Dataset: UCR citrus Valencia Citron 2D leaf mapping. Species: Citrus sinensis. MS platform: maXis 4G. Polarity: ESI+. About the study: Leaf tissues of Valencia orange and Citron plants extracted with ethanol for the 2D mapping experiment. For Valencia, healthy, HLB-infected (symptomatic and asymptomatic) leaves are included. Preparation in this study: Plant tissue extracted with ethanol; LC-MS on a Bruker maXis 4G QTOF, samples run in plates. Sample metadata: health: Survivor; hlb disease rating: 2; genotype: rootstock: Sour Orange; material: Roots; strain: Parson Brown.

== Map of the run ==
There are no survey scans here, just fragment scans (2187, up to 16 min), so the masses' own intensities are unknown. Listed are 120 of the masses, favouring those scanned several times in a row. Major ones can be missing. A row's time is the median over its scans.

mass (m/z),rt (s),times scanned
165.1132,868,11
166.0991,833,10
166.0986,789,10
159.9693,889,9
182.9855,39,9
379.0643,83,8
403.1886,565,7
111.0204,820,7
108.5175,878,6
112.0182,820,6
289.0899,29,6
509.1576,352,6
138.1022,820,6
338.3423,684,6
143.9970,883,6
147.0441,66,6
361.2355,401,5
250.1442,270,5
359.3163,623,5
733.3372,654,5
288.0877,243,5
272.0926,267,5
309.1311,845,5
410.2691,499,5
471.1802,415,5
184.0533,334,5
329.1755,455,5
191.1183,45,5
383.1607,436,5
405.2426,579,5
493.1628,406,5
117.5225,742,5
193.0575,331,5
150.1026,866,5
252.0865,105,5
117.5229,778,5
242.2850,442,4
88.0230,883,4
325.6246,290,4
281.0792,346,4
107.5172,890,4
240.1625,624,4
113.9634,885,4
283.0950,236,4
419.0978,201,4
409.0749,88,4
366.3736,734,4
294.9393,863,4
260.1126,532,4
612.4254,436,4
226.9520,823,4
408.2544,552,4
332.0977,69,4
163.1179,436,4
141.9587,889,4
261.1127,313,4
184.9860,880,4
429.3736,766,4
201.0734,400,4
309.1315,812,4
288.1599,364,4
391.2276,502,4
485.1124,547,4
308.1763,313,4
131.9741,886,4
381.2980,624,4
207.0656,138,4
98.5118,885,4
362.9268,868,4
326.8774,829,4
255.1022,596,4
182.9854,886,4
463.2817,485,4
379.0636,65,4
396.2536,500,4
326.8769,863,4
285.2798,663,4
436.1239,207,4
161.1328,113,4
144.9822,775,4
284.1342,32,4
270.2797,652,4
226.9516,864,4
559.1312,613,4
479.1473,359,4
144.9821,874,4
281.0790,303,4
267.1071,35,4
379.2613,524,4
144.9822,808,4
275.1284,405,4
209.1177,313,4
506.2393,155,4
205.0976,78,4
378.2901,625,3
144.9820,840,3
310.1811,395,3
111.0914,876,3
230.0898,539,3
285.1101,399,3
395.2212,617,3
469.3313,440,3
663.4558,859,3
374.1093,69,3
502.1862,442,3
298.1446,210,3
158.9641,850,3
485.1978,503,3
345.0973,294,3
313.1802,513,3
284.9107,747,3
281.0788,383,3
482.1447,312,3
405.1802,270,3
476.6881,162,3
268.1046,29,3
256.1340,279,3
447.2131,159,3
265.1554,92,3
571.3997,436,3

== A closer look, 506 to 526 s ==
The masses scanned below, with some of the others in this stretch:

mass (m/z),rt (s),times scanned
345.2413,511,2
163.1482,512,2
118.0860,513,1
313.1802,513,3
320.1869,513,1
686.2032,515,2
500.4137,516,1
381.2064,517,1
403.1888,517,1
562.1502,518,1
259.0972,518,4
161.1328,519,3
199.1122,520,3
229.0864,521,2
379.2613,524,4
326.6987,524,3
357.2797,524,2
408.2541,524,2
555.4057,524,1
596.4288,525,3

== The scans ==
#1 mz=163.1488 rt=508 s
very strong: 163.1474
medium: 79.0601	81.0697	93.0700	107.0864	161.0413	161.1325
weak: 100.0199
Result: Composition C12H19+; not identified further. Estimated probability 0.99.
Peak assignments: 163.1474 precursor; 107.0864 C8H11+ (loss of C4H8); 93.0700 C7H9+ (loss of C5H10); 81.0697 C6H9+ (loss of C6H10)

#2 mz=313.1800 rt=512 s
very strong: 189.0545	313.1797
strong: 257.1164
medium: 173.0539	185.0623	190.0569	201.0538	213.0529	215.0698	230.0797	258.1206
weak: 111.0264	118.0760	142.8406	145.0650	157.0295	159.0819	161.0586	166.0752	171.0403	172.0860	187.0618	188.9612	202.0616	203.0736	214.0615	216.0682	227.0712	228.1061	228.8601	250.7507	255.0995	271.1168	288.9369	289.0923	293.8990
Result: C20H25O3+; most likely C20H24O3 as [M+H]+. No structure assigned. A better scan would help confirm this. Estimated probability 0.71.
Peak assignments: 313.1797 precursor; 227.0712 C14H11O3+ (loss of C6H14); 215.0698 C13H11O3+ (loss of C7H14); 189.0545 C11H9O3+ (loss of C9H16); 145.0650 C10H9O+ (loss of C10H16O2)

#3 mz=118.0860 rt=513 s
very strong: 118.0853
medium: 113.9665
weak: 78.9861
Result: Tentative composition C5H12NO2+. A better scan would help confirm this.

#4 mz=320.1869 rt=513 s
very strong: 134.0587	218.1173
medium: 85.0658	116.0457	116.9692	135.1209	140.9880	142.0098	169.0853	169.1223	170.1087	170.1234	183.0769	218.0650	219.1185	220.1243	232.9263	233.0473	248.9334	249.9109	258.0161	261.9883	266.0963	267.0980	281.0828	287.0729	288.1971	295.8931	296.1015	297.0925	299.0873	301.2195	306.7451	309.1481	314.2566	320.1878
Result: Tentative composition C18H26NO4+. A better scan would help confirm this.

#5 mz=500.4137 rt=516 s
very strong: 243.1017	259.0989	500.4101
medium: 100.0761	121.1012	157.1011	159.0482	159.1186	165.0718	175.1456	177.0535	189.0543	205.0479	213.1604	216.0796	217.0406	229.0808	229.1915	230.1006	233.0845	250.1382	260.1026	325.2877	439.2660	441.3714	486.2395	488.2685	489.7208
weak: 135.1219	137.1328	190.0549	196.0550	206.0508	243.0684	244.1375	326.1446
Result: Fragments with one fitting formula: 157.1011 C12H13+, 137.1328 C10H17+, 121.1012 C9H13+, 100.0761 C5H10NO+. Tentative formulas, best first: C29H58NO3S+, score 0.34. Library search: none.

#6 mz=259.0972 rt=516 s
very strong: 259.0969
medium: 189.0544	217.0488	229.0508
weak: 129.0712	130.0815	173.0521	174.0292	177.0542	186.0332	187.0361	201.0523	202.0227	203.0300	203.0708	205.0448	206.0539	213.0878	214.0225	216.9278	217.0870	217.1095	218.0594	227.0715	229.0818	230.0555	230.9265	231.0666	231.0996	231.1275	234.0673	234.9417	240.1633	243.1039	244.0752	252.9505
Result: C15H15O4+; most likely C15H14O4 as [M+H]+. No structure assigned.

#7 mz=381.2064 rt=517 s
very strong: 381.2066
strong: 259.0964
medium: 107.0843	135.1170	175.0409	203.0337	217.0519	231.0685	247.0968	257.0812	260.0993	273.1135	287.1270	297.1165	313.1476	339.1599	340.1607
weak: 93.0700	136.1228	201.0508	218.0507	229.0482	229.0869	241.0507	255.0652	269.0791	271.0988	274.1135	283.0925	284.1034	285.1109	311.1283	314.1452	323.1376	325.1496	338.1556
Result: C24H29O4+; most likely C24H28O4 as [M+H]+. No structure assigned. Estimated probability 0.76.
Peak assignments: 381.2066 precursor; 339.1599 C21H23O4+ (loss of C3H6); 311.1283 C19H19O4+ (loss of C5H10); 287.1270 C17H19O4+ (loss of C7H10); 259.0964 C15H15O4+ (loss of C9H14); 257.0812 C15H13O4+ (loss of C9H16); 255.0652 C15H11O4+ (loss of C9H18); 247.0968 C14H15O4+ (loss of C10H14); 241.0507 C14H9O4+ (loss of C10H20); 229.0869 C14H13O3+ (loss of C10H16O); 203.0337 C11H7O4+ (loss of C13H22); 135.1170 C10H15+; 93.0700 C7H9+
Candidates for C24H28O4 [M+H]+, with the chance of each: Kinocoumarin, C=CC(C)(C)C1=Cc2c(c(C(C)(C)C=C)c3oc(=O)ccc3c2O)OC1(C)C, p=0.08; Clausarin, C=CC(C)(C)c1cc2c(O)c3c(c(C(C)(C)C=C)c2oc1=O)OC(C)(C)C=C3, p=0.06; something else, p=0.86

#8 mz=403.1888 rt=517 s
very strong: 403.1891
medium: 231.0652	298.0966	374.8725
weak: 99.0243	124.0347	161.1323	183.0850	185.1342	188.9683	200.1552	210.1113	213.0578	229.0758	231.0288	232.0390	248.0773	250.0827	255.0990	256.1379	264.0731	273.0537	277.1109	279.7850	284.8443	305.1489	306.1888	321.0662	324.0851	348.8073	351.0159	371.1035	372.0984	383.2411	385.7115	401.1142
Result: Comes out with scan 7, and the two masses fit one molecule, C24H28O4, as [M+H]+ there and [M+Na]+ here. So this ion is probably C24H28NaO4+.

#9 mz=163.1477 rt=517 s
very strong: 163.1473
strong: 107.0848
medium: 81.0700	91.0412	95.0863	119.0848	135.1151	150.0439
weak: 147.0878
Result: Composition C12H19+; not identified further. A better scan would help confirm this. Estimated probability 0.92.
Peak assignments: 163.1473 precursor; 119.0848 C9H11+ (loss of C3H8); 107.0848 C8H11+ (loss of C4H8); 95.0863 C7H11+ (loss of C5H8); 81.0700 C6H9+ (loss of C6H10)

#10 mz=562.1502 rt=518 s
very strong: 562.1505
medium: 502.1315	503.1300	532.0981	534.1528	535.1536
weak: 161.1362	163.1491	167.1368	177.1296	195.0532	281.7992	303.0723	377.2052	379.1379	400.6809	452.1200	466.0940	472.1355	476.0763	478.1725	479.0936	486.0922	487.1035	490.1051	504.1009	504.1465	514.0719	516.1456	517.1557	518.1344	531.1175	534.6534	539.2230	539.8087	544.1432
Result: Tentative composition C33H24NO8+.

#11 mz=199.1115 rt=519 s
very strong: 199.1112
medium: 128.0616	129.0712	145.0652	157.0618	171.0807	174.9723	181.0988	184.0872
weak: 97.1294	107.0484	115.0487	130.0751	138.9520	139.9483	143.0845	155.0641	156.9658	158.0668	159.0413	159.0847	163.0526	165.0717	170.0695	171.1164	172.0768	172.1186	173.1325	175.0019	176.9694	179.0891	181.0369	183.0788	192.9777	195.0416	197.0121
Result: Composition C14H15O+; not identified further. A better scan would help confirm this.

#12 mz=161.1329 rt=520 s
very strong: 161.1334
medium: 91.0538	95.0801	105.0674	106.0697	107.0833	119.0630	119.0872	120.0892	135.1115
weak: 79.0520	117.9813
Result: Tentative composition C12H17+.

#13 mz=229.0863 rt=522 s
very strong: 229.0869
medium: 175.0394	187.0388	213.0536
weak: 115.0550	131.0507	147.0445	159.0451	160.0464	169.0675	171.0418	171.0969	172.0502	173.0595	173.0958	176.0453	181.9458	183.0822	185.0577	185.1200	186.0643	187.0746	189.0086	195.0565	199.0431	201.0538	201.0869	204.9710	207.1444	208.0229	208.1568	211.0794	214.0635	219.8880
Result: C14H13O3+; most likely C14H12O3 as [M+H]+. No structure assigned. A better scan would help confirm this. Estimated probability 0.80.
Peak assignments: 229.0869 precursor; 214.0635 C13H10O3+•; 201.0538 C12H9O3+ (loss of C2H4); 187.0746 C12H11O2+ (loss of C2H2O); 187.0388 C11H7O3+ (loss of C3H6); 175.0394 C10H7O3+ (loss of C4H6); 173.0958 C12H13O+ (loss of C2O2); 173.0595 C11H9O2+ (loss of C3H4O); 159.0451 C10H7O2+ (loss of C4H6O); 147.0445 C9H7O2+ (loss of C5H6O); 115.0550 C9H7+ (loss of C5H6O3)
Candidates for C14H12O3 [M+H]+, with the chance of each: Seselin, CC1(C)C=Cc2c(ccc3ccc(=O)oc23)O1, p=0.08; angenomalin, C=C(C)C1Cc2c(ccc3ccc(=O)oc23)O1, p=0.07; something else, p=0.85

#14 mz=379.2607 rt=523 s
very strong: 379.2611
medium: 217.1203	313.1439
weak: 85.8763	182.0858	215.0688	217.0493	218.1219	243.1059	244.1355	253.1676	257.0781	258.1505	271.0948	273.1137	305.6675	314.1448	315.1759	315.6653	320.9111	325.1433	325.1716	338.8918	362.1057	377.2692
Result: Composition C24H36NaO2+; not identified further. Another ion of the same compound would help confirm this.

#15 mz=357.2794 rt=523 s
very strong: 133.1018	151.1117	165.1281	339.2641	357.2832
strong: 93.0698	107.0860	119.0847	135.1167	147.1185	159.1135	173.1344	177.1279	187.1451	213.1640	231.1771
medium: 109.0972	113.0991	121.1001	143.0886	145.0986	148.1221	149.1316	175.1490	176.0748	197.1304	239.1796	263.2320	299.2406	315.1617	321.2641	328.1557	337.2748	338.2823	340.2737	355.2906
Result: Tentative formulas, best first: C24H37O2+, score 0.70. If C24H37O2+: assigned product ions: 239.1796 C18H23+, 213.1640 C16H21+, 177.1279 C12H17O+, 175.1490 C13H19+, 165.1281 C11H17O+, 151.1117 C10H15O+, 135.1167 C10H15+, 133.1018 C10H13+, 119.0847 C9H11+, 107.0860 C8H11+, 93.0698 C7H9+. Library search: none.

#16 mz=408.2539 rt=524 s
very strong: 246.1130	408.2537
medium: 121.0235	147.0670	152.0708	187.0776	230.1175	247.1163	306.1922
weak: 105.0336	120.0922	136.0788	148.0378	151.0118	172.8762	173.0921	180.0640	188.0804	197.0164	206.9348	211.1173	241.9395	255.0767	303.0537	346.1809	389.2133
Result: Tentative composition C26H34NO3+. Estimated probability 0.58.
Peak assignments: 408.2537 precursor; 346.1809 C23H24NO2+; 246.1130 C14H16NO3+ (loss of C12H18); 230.1175 C14H16NO2+ (loss of C12H18O); 152.0708 C8H10NO2+; 105.0336 C7H5O+

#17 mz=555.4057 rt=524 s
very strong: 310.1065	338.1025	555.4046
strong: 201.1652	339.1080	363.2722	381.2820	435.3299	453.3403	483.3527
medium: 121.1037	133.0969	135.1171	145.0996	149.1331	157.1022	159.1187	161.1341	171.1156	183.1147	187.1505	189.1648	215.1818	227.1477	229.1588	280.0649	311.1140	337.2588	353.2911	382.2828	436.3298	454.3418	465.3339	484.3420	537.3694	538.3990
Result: Tentative composition C35H55O5+. A better scan would help confirm this.

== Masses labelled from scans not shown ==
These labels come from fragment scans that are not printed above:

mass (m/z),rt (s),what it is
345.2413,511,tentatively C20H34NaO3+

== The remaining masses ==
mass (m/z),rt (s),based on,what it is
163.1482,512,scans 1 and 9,C12H19+
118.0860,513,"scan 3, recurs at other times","tentatively C5H12NO2+ (perhaps background, or a peak's tail)"
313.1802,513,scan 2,probably C20H24O3 [M+H]+
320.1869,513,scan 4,tentatively C18H26NO4+
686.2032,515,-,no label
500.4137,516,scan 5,no label
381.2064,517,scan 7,probably C24H28O4 [M+H]+
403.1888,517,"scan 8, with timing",probably [M+Na]+ of the molecule that gives 381.2064 (C24H28O4)
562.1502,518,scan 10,tentatively C33H24NO8+
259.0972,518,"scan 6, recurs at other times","probably C15H14O4 [M+H]+ (perhaps background, or a peak's tail)"
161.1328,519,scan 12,tentatively C12H17+
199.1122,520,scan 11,probably C14H15O+
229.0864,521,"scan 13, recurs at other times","probably C14H12O3 [M+H]+ (perhaps background, or a peak's tail)"
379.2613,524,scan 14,probably C24H36NaO2+
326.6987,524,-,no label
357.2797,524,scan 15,no label
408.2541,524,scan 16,tentatively C26H34NO3+
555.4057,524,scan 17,tentatively C35H55O5+
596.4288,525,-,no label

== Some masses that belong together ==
- At 517 s, 2 masses probably come from one molecule, C24H28O4: 381.2064 [M+H]+ and 403.1888 [M+Na]+.